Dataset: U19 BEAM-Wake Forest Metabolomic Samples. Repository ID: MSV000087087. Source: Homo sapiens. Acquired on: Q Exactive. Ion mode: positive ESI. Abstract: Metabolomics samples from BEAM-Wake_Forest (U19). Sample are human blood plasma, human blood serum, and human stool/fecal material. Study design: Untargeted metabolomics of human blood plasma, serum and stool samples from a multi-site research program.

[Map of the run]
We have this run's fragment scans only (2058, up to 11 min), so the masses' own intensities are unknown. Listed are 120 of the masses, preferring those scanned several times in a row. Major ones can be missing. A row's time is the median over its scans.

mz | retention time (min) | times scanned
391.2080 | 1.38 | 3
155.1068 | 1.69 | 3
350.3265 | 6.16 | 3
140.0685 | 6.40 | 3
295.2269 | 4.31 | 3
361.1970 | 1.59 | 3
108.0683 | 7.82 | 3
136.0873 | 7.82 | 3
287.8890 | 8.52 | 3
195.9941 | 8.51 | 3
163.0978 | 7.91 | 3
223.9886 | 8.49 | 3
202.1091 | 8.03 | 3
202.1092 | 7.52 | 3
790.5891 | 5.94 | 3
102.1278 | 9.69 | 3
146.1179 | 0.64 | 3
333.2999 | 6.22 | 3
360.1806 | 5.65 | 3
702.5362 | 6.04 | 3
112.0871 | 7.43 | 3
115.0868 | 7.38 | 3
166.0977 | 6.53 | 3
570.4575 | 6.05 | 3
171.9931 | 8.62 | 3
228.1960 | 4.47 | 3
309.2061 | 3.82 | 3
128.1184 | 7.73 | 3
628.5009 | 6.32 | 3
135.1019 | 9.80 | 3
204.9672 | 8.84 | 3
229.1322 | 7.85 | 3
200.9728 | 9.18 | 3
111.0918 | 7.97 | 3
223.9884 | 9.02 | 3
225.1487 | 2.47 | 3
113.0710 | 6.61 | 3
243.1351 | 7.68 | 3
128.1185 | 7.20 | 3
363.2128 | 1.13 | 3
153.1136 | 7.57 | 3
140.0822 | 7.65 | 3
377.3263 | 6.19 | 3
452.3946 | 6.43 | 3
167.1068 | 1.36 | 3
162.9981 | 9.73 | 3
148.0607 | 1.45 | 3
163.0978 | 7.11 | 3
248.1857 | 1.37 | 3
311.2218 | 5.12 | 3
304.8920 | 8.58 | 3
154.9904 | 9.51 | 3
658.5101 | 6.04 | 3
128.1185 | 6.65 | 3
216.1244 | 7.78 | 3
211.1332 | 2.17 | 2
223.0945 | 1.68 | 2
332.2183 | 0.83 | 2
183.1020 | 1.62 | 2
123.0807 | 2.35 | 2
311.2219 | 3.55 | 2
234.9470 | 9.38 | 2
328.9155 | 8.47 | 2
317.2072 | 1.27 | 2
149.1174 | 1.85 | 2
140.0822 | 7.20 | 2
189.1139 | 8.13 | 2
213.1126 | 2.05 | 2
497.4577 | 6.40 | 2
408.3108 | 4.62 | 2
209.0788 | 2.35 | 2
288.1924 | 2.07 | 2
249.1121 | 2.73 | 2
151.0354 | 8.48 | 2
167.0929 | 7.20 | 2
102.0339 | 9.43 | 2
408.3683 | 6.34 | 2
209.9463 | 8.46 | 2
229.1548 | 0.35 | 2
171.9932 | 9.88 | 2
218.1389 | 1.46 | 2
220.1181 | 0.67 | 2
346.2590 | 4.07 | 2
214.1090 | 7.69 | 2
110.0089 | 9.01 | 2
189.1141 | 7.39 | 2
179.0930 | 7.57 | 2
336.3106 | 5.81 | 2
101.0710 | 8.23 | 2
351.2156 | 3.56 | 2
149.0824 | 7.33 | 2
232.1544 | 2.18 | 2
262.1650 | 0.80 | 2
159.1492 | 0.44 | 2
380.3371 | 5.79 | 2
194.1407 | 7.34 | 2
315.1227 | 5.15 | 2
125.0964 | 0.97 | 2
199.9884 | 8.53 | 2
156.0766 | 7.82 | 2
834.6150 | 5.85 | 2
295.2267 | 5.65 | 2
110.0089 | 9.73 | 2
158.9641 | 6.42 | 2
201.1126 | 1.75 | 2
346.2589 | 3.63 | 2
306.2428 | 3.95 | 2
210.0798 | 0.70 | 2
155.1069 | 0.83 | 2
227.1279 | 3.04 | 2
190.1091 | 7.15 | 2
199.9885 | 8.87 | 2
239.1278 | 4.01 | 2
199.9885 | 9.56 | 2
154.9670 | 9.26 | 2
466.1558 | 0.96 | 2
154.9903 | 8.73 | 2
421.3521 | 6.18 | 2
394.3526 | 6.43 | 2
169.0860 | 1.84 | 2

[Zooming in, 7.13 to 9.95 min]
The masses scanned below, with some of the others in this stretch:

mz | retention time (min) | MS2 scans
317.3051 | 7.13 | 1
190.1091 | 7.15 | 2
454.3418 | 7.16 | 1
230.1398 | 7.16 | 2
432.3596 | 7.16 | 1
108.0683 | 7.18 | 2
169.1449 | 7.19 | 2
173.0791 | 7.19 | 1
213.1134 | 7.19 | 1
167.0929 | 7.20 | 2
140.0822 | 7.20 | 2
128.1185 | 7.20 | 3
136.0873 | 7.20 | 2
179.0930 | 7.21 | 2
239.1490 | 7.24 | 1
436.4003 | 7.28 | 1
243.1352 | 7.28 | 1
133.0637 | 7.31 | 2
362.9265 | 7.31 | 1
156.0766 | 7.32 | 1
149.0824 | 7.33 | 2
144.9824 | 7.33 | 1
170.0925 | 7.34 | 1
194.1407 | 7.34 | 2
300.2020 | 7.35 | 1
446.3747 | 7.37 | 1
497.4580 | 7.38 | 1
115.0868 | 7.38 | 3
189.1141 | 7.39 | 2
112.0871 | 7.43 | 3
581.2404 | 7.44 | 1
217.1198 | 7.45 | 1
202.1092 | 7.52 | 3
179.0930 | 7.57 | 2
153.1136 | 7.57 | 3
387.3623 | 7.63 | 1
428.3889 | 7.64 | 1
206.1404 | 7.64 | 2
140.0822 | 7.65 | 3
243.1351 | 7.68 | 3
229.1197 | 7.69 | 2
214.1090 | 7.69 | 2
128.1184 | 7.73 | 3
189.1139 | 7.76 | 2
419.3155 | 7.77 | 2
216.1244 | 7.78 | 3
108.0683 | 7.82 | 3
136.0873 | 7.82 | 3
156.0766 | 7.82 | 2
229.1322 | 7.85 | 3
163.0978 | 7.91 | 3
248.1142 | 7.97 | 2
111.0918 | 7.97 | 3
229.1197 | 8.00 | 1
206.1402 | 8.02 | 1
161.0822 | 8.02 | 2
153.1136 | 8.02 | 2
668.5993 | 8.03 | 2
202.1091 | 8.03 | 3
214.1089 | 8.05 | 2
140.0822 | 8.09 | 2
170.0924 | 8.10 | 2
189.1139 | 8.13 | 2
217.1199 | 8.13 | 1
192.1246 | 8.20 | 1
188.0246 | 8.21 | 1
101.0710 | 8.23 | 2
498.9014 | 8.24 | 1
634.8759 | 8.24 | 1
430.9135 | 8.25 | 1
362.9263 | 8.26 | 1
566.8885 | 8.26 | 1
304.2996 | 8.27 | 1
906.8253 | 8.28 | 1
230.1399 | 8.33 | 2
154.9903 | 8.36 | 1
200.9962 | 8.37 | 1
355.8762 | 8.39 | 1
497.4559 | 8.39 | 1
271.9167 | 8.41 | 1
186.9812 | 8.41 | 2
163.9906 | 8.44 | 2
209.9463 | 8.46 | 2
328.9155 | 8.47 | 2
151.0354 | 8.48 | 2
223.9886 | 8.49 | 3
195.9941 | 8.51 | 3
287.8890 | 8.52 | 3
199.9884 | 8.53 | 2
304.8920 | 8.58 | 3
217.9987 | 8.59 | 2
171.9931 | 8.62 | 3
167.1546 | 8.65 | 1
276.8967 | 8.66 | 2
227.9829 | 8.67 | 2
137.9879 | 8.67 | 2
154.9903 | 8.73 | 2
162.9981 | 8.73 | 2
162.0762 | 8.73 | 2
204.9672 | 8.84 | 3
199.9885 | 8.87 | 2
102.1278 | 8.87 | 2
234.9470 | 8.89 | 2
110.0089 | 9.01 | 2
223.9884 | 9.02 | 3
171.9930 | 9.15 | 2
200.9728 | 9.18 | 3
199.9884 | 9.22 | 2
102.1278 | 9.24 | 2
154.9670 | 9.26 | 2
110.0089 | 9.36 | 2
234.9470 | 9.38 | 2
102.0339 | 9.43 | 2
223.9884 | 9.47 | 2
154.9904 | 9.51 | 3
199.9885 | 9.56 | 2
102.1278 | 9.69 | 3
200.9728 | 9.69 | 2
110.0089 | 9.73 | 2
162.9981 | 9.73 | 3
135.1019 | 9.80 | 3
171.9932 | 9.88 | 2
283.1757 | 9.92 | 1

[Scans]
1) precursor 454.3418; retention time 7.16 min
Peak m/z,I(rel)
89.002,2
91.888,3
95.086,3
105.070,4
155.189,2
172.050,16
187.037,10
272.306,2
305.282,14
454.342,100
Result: Fragments with one fitting formula: 105.070 C8H9+, 95.086 C7H11+. Formula: undetermined. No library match.

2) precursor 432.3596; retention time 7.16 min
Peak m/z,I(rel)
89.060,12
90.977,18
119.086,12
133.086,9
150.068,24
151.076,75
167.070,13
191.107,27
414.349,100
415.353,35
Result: Precursor loses H2O to 414.349. Fragments with one fitting formula: 133.086 C6H13O3+, 119.086 C9H11+, 89.060 C4H9O2+. Formula: undetermined. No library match.

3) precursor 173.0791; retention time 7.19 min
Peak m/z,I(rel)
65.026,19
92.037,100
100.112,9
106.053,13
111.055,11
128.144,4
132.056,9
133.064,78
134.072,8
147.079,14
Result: Fragments with one fitting formula: 134.072 C7H8N3+, 111.055 C5H7N2O+. Formula: undetermined. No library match.

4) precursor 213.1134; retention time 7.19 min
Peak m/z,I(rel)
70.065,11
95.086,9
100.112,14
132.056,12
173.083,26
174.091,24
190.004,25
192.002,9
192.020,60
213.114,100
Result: Best ion formula, uncertain: C12H13N4+. A better scan would help confirm this.

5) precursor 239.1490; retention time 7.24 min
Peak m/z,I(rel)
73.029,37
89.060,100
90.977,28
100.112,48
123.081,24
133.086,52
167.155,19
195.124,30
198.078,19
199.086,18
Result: Likely pentaethylene glycol, OCCOCCOCCOCCOCCO (C10H22O6, [M+H]+). Likely class: Organooxygen compounds.
Peak assignments: 195.124: C8H19O5+ loss of C2H4O; 133.086: C6H13O3+ (piece *CCOCCOCCO); 123.081: C8H11O+; 89.060: C4H9O2+ (piece *CCOCCO); 73.029: C3H5O2+
Chance of each structure for C10H22O6 [M+H]+: pentaethylene glycol, OCCOCCOCCOCCOCCO (0.81); other (0.19)

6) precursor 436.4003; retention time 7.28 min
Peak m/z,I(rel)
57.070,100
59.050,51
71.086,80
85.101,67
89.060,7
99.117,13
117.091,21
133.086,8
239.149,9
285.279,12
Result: [M+NH4]+ of C24H50O5; a weak lead is CCCCCCCCCCCCOCC(C)OCC(C)OCC(C)OCC(C)O or something close to it. Likely class: Organooxygen compounds.
Peak assignments: 117.091: C6H13O2+; 99.117: C7H15+; 85.101: C6H13+; 71.086: C5H11+; 59.050: C3H7O+; 57.070: C4H9+

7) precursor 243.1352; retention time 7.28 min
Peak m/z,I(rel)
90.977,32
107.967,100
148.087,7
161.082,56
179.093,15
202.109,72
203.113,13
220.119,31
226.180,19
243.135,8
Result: Composition C12H15N6+; not identified further. Another ion of the same compound would help confirm this. Much of the strong signal is not assigned to this ion.

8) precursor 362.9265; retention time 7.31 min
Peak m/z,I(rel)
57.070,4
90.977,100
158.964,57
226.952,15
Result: Likely salt cluster ion.

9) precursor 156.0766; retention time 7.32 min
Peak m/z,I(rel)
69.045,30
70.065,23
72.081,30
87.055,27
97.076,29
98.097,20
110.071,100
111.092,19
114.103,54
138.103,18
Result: [M+H]+ of C6H9N3O2; best candidate, uncertain: histidine, NC(Cc1c[nH]cn1)C(=O)O.
Peak assignments: 110.071: C5H8N3+ loss of CH2O2; 97.076: C5H9N2+ loss of CHNO2; 87.055: C3H7N2O+ loss of C3H3NO; 72.081: C4H10N+ loss of C2N2O2; 70.065: C4H8N+ loss of C2H2N2O2; 69.045: C3H5N2+ loss of C3H5NO2
Chance of each structure for C6H9N3O2 [M+H]+: histidine, NC(Cc1c[nH]cn1)C(=O)O (0.62); other (0.38)

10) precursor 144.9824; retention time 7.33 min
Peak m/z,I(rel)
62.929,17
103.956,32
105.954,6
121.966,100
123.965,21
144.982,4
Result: Likely inorganic or metal-containing ion.

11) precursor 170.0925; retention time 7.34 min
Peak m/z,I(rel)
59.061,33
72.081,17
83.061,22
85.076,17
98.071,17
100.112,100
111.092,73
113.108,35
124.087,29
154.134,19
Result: Likely formula C7H11N3O2 ([M+H]+, ion C7H12N3O2+).
Peak assignments: 124.087: C6H10N3+ loss of CH2O2; 111.092: C6H11N2+ loss of CHNO2; 98.071: C4H8N3+ loss of C3H4O2; 85.076: C4H9N2+ loss of C3H3NO2; 83.061: C4H7N2+ loss of C3H5NO2; 72.081: C4H10N+ loss of C3H2N2O2; 59.061: C2H7N2+ loss of C5H5NO2
Chance of each structure: 1-Methyl-L-histidine, Cn1cnc(CC(N)C(=O)O)c1 as [M+H]+ (0.06); 3-methylhistidine, C[n+]1c[nH]cc1CC(N)C(=O)O as [M+H]+ (0.06); 2-(1H-imidazol-5-ylmethylamino)propanoic acid, CC(NCc1cnc[nH]1)C(=O)O as [M+H]+ (0.04); other (0.84)

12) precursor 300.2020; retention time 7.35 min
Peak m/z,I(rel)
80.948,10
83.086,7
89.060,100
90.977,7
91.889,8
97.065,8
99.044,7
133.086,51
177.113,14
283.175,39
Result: Likely Hexaethylene glycol, OCCOCCOCCOCCOCCOCCO or a close isomer (C12H26O7, [M+NH4]+). Likely class: Organooxygen compounds.
Peak assignments: 283.175: C12H27O7+ loss of NH3; 133.086: C6H13O3+; 99.044: C5H7O2+; 97.065: C6H9O+; 89.060: C4H9O2+; 83.086: C6H11+
Chance of each structure for C12H26O7 [M+NH4]+: Hexaethylene glycol, OCCOCCOCCOCCOCCOCCO (0.49); other (0.51)

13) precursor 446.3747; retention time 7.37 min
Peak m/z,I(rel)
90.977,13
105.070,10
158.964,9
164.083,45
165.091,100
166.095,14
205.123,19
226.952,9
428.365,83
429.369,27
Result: Precursor loses H2O to 428.365. Formula candidates: C27H48N3O2+ 0.90. Top candidate: [M+H]+ of C27H47N3O2. Under C27H48N3O2+: fragments: 428.365 C27H46N3O+, 205.123 C13H17O2+, 165.091 C10H13O2+, 105.070 C8H9+. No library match.

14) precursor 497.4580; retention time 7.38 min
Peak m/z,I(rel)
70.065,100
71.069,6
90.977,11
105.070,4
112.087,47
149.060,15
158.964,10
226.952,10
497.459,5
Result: Fragments with one fitting formula: 112.087 C5H10N3+, 70.065 C4H8N+. Often a marker: 70.065 (proline immonium); isomers are possible. Formula: undetermined. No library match.

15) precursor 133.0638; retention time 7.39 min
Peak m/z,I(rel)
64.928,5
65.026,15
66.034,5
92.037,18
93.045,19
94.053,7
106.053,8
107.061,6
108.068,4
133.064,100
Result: Precursor loses HCN to 106.053. Fragments with one fitting formula: 93.045 C5H5N2+, 66.034 C4H4N+. Formula: undetermined. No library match.

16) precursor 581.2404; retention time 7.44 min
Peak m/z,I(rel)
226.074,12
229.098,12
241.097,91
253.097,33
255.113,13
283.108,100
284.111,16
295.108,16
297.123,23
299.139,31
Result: Best ion formula, uncertain: C33H33N4O6+. The call may need more than this one scan.
Peak assignments: 299.139: C17H19N2O3+; 297.123: C17H17N2O3+; 295.108: C17H15N2O3+; 283.108: C16H15N2O3+; 255.113: C15H15N2O2+; 253.097: C15H13N2O2+; 241.097: C14H13N2O2+; 229.098: C13H13N2O2+; 226.074: C13H10N2O2+•

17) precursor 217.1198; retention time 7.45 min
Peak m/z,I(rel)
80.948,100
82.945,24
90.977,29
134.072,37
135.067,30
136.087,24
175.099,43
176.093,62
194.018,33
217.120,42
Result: Best ion formula, uncertain: C10H13N6+. Another ion of the same compound would help confirm this.
Peak assignments: 217.120: C10H13N6+ precursor; 176.093: C8H10N5+ loss of C2H3N; 175.099: C9H11N4+ loss of CH2N2; 136.087: C7H10N3+ loss of C3H3N3; 135.067: C6H7N4+ loss of C4H6N2; 134.072: C7H8N3+ loss of C3H5N3

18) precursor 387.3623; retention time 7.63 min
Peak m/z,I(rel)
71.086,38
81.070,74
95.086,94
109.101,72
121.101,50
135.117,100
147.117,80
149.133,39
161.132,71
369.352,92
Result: Composition C27H47O+; not identified further. Likely class: Steroids and steroid derivatives.
Peak assignments: 369.352: C27H45+ loss of H2O; 161.132: C12H17+; 149.133: C11H17+; 147.117: C11H15+; 135.117: C10H15+; 121.101: C9H13+; 109.101: C8H13+; 95.086: C7H11+; 81.070: C6H9+; 71.086: C5H11+

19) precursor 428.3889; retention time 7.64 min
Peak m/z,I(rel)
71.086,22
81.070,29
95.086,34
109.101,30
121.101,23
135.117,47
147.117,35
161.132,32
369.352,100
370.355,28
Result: Best ion formula, uncertain: C29H50NO+.
Peak assignments: 369.352: C27H45+ loss of C2H5NO; 161.132: C12H17+; 147.117: C11H15+; 135.117: C10H15+; 121.101: C9H13+; 109.101: C8H13+; 95.086: C7H11+; 81.070: C6H9+; 71.086: C5H11+

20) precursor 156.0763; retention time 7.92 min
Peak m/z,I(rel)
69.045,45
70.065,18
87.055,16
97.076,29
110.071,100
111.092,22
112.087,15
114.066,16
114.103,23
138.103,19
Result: [M+H]+ of C6H9N3O2; best candidate, uncertain: histidine, NC(Cc1c[nH]cn1)C(=O)O.
Peak assignments: 114.066: C4H8N3O+ loss of C2H2O; 112.087: C5H10N3+ loss of CO2; 110.071: C5H8N3+ loss of CH2O2; 97.076: C5H9N2+ loss of CHNO2; 87.055: C3H7N2O+ loss of C3H3NO; 70.065: C4H8N+ loss of C2H2N2O2; 69.045: C3H5N2+ loss of C3H5NO2
Chance of each structure for C6H9N3O2 [M+H]+: histidine, NC(Cc1c[nH]cn1)C(=O)O (0.62); other (0.38)

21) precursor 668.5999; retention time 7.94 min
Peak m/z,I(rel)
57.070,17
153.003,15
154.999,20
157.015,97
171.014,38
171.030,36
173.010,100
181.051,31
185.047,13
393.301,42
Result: Fragments with one fitting formula: 57.070 C4H9+. Formula: undetermined. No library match.

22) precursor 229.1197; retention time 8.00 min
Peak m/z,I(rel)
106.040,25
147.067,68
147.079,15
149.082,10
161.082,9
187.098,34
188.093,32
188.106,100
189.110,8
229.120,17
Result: Best ion formula, uncertain: C11H13N6+. The call may need more than this one scan.
Peak assignments: 229.120: C11H13N6+ precursor; 188.106: C10H12N4+•; 188.093: C9H10N5+ loss of C2H3N; 187.098: C10H11N4+ loss of CH2N2; 161.082: C8H9N4+ loss of C3H4N2; 149.082: C7H9N4+ loss of C4H4N2; 147.079: C8H9N3+•; 147.067: C7H7N4+ loss of C4H6N2; 106.040: C5H4N3+ loss of C6H9N3

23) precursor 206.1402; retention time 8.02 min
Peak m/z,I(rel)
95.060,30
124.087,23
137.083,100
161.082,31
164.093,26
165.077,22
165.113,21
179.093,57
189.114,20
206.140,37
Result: Best ion formula, uncertain: C10H16N5+.
Peak assignments: 206.140: C10H16N5+ precursor; 189.114: C10H13N4+ loss of NH3; 165.113: C8H13N4+ loss of C2H3N; 164.093: C7H10N5+ loss of C3H6; 161.082: C8H9N4+ loss of C2H7N; 137.083: C6H9N4+ loss of C4H7N; 124.087: C6H10N3+ loss of C4H6N2; 95.060: C5H7N2+ loss of C5H9N3

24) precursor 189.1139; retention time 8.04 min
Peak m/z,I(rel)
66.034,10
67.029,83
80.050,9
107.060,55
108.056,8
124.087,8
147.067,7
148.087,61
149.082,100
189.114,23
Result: Best ion formula, uncertain: C10H13N4+. A better scan would help confirm this.
Peak assignments: 189.114: C10H13N4+ precursor; 149.082: C7H9N4+ loss of C3H4; 148.087: C8H10N3+ loss of C2H3N; 147.067: C7H7N4+ loss of C3H6; 124.087: C6H10N3+ loss of C4H3N; 108.056: C5H6N3+ loss of C5H7N; 107.060: C6H7N2+ loss of C4H6N2; 80.050: C5H6N+ loss of C5H7N3; 67.029: C3H3N2+ loss of C7H10N2; 66.034: C4H4N+ loss of C6H9N3

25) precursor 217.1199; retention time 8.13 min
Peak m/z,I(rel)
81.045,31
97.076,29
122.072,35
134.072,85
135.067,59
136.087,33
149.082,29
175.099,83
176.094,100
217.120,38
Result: Best ion formula, uncertain: C10H13N6+. A better scan would help confirm this.
Peak assignments: 217.120: C10H13N6+ precursor; 176.094: C8H10N5+ loss of C2H3N; 175.099: C9H11N4+ loss of CH2N2; 149.082: C7H9N4+ loss of C3H4N2; 136.087: C7H10N3+ loss of C3H3N3; 135.067: C6H7N4+ loss of C4H6N2; 134.072: C7H8N3+ loss of C3H5N3; 122.072: C6H8N3+ loss of C4H5N3; 97.076: C5H9N2+ loss of C5H4N4; 81.045: C4H5N2+ loss of C6H8N4

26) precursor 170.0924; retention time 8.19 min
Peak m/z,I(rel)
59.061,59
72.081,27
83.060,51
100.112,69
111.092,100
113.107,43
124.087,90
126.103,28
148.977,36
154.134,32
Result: Likely formula C7H11N3O2 ([M+H]+, ion C7H12N3O2+).
Peak assignments: 126.103: C6H12N3+ loss of CO2; 124.087: C6H10N3+ loss of CH2O2; 111.092: C6H11N2+ loss of CHNO2; 83.060: C4H7N2+ loss of C3H5NO2; 72.081: C4H10N+ loss of C3H2N2O2; 59.061: C2H7N2+ loss of C5H5NO2
Chance of each structure: 1-Methyl-L-histidine, Cn1cnc(CC(N)C(=O)O)c1 as [M+H]+ (0.06); 3-methylhistidine, C[n+]1c[nH]cc1CC(N)C(=O)O as [M+H]+ (0.06); 2-(1H-imidazol-5-ylmethylamino)propanoic acid, CC(NCc1cnc[nH]1)C(=O)O as [M+H]+ (0.04); other (0.84)

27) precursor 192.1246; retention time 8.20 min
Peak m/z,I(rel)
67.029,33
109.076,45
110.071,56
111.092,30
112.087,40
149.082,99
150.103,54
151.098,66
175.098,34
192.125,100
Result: Best ion formula, uncertain: C9H14N5+.
Peak assignments: 192.125: C9H14N5+ precursor; 175.098: C9H11N4+ loss of NH3; 151.098: C7H11N4+ loss of C2H3N; 150.103: C8H12N3+ loss of CH2N2; 149.082: C7H9N4+ loss of C2H5N; 112.087: C5H10N3+ loss of C4H4N2; 111.092: C6H11N2+ loss of C3H3N3; 110.071: C5H8N3+ loss of C4H6N2; 109.076: C6H9N2+ loss of C3H5N3; 67.029: C3H3N2+ loss of C6H11N3

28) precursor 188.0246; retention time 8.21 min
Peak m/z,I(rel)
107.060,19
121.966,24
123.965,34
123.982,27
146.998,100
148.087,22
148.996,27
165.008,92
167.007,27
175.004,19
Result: Probably not a sample metabolite as such: iron adduct ion, FeC5H12N2O2+.

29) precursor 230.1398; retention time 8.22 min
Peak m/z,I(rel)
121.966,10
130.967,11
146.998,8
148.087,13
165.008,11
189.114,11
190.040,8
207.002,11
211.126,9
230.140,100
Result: Best ion formula, uncertain: C12H16N5+. A better scan would help confirm this.

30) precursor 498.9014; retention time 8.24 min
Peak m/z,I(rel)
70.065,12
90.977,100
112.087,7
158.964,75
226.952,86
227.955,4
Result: Likely salt cluster ion.

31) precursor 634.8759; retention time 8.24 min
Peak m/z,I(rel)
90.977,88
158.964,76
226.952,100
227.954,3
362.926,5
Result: Likely salt cluster ion.

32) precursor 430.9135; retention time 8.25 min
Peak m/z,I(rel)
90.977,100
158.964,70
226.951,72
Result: Likely salt cluster ion.

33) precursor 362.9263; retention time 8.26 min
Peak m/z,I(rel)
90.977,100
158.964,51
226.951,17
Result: Likely salt cluster ion.

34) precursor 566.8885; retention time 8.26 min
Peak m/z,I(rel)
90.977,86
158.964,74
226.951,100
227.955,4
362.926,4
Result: Likely salt cluster ion.

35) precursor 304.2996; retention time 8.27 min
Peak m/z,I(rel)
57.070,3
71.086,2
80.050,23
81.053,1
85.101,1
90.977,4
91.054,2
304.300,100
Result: Likely Cetylpyridinium, CCCCCCCCCCCCCCCC[n+]1ccccc1 or a close isomer (C21H38N, [M]+). Likely class: Pyridines and derivatives.
Peak assignments: 304.300: C21H38N+ precursor; 91.054: C7H7+; 80.050: C5H6N+; 71.086: C5H11+; 57.070: C4H9+
Chance of each structure for C21H38N [M]+: Cetylpyridinium, CCCCCCCCCCCCCCCC[n+]1ccccc1 (0.46); other (0.54)

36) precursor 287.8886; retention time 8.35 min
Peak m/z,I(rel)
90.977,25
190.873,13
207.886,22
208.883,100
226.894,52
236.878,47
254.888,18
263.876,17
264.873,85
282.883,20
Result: Likely inorganic or metal-containing ion.

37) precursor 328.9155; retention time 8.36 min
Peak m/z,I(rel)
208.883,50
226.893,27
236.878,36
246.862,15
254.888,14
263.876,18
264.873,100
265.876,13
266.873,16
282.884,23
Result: Likely inorganic or metal-containing ion.

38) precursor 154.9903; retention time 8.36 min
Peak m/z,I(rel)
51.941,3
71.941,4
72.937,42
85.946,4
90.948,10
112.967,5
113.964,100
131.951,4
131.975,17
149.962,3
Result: Likely inorganic or metal-containing ion.

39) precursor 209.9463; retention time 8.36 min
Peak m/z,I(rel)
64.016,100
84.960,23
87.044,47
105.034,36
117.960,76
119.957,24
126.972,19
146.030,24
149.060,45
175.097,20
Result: Likely inorganic or metal-containing ion. A better scan would help confirm this.

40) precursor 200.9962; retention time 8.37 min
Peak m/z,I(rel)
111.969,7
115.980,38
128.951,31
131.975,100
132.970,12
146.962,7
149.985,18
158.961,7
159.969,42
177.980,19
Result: Likely inorganic or metal-containing ion.

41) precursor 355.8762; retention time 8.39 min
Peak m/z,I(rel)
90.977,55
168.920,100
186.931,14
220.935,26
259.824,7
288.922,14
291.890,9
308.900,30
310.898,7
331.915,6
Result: Likely inorganic or metal-containing ion.

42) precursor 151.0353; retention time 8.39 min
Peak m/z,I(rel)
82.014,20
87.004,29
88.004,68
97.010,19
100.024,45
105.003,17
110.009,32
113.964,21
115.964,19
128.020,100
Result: Probably not a sample metabolite as such: magnesium adduct ion, MgC5H7N2O2+. A better scan would help confirm this.

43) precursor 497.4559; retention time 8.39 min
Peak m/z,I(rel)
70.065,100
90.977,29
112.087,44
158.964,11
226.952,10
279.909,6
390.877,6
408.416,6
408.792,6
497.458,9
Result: Fragments with one fitting formula: 112.087 C5H10N3+, 70.065 C4H8N+. Often a marker: 70.065 (proline immonium); isomers are possible. Formula: undetermined. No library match.

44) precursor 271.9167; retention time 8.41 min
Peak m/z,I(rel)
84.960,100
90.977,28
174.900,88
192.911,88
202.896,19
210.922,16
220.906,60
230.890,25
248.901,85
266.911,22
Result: Likely inorganic or metal-containing ion.

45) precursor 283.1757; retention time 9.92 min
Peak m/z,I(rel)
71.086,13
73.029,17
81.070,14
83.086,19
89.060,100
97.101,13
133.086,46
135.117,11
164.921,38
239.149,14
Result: Likely Hexaethylene glycol, OCCOCCOCCOCCOCCOCCO (C12H26O7, [M+H]+).
Peak assignments: 239.149: C10H23O6+ loss of C2H4O; 135.117: C10H15+; 133.086: C6H13O3+ (piece *CCOCCOCCO); 97.101: C7H13+; 89.060: C4H9O2+ (piece *CCOCCO); 83.086: C6H11+; 81.070: C6H9+; 73.029: C3H5O2+; 71.086: C5H11+
Chance of each structure for C12H26O7 [M+H]+: Hexaethylene glycol, OCCOCCOCCOCCOCCOCCO (0.83); other (0.17)

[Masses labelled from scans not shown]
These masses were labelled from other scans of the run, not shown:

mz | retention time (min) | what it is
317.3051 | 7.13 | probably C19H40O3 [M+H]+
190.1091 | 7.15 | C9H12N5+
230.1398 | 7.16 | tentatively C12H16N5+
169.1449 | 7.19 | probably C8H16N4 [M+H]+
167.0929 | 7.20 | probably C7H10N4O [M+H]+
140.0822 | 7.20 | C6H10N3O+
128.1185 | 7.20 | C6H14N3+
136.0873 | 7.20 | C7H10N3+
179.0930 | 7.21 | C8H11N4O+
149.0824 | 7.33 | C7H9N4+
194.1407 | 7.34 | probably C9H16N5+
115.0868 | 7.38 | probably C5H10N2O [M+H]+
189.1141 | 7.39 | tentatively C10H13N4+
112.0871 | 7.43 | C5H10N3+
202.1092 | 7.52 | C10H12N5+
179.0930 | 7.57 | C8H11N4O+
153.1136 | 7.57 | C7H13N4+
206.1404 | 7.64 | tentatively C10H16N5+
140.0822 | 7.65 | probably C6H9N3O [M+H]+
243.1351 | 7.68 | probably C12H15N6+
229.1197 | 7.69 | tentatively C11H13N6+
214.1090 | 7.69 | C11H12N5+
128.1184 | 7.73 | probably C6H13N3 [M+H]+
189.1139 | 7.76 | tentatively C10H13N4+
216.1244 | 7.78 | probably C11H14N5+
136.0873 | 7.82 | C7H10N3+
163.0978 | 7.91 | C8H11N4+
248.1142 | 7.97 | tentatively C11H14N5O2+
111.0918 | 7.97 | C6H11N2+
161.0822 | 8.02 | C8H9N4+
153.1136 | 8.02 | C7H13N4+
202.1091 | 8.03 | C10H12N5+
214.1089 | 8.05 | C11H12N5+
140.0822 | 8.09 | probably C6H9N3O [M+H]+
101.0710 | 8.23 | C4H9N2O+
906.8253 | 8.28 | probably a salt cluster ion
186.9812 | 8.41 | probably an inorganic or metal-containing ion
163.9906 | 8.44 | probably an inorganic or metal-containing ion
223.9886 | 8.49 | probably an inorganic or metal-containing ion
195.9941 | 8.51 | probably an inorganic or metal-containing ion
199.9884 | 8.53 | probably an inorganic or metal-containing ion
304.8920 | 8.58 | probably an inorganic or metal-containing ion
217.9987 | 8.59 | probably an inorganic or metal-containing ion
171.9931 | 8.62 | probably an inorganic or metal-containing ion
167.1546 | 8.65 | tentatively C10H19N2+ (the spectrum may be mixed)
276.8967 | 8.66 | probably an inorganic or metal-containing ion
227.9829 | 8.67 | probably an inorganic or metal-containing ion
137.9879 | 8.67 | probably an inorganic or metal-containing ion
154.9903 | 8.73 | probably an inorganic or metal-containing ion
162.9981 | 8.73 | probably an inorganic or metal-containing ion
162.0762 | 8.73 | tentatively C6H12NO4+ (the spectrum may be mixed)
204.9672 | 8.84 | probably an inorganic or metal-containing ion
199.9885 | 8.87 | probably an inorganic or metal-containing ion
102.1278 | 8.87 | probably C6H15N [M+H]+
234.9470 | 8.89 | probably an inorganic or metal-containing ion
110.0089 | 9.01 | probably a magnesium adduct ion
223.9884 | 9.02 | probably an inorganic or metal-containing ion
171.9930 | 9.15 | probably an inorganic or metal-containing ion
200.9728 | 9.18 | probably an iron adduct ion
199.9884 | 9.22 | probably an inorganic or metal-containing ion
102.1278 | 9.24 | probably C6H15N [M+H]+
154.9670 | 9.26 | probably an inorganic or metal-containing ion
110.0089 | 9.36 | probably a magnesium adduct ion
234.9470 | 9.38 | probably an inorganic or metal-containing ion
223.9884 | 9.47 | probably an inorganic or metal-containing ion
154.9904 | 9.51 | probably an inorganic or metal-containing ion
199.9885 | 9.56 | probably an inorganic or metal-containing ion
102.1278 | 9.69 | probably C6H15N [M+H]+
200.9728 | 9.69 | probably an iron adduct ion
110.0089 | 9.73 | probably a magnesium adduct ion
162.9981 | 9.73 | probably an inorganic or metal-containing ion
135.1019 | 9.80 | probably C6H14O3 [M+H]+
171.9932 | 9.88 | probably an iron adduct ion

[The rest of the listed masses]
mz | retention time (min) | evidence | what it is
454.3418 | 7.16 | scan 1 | not assigned
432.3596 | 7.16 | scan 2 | not assigned
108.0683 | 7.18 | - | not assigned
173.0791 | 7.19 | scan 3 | not assigned
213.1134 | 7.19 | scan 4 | tentatively C12H13N4+
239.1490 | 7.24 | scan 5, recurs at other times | likely pentaethylene glycol, C10H22O6 [M+H]+, usually a lab contaminant (perhaps background, or a peak's tail)
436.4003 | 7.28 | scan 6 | tentatively CCCCCCCCCCCCOCC(C)OCC(C)OCC(C)OCC(C)O or an isomer, C24H50O5 [M+NH4]+, usually a lab contaminant
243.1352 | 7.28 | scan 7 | probably C12H15N6+ (the spectrum may be mixed)
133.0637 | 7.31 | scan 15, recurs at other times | not assigned (perhaps background, or a peak's tail)
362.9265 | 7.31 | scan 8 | probably a salt cluster ion
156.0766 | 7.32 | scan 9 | tentatively histidine, C6H9N3O2 [M+H]+
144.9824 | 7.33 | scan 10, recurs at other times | probably an inorganic or metal-containing ion (perhaps background, or a peak's tail)
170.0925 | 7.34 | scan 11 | probably C7H11N3O2 [M+H]+
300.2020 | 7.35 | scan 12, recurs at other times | likely Hexaethylene glycol or an isomer, C12H26O7 [M+NH4]+, usually a lab contaminant (perhaps background, or a peak's tail)
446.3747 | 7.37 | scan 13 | not assigned
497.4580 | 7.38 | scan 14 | not assigned
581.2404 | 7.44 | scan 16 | tentatively C33H33N4O6+
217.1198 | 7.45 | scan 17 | tentatively C10H13N6+
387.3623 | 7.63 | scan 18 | C27H47O+
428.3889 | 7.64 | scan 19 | tentatively C29H50NO+
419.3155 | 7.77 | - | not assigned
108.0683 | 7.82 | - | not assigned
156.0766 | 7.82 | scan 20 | tentatively histidine, C6H9N3O2 [M+H]+
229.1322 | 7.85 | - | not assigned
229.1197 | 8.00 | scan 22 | tentatively C11H13N6+
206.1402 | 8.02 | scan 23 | tentatively C10H16N5+
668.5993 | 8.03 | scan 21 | not assigned
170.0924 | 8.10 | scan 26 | probably C7H11N3O2 [M+H]+
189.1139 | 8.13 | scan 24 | tentatively C10H13N4+
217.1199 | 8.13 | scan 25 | tentatively C10H13N6+
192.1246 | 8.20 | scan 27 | tentatively C9H14N5+
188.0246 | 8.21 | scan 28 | probably an iron adduct ion
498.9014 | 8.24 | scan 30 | probably a salt cluster ion
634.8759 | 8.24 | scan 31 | probably a salt cluster ion
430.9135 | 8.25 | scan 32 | probably a salt cluster ion
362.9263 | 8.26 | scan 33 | probably a salt cluster ion
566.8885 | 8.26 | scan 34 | probably a salt cluster ion
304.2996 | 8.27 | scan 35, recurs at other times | likely Cetylpyridinium or an isomer, C21H38N [M]+, usually a lab contaminant (perhaps background, or a peak's tail)
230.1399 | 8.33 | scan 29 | tentatively C12H16N5+
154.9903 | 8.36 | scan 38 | probably an inorganic or metal-containing ion
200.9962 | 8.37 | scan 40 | probably an inorganic or metal-containing ion
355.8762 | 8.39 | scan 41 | probably an inorganic or metal-containing ion
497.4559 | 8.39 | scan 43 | not assigned
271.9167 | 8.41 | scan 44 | probably an inorganic or metal-containing ion
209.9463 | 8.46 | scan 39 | probably an inorganic or metal-containing ion
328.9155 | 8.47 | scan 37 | probably an inorganic or metal-containing ion
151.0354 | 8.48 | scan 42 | probably a magnesium adduct ion
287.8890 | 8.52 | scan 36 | probably an inorganic or metal-containing ion
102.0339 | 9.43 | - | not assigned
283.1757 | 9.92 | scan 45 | likely Hexaethylene glycol, C12H26O7 [M+H]+, usually a lab contaminant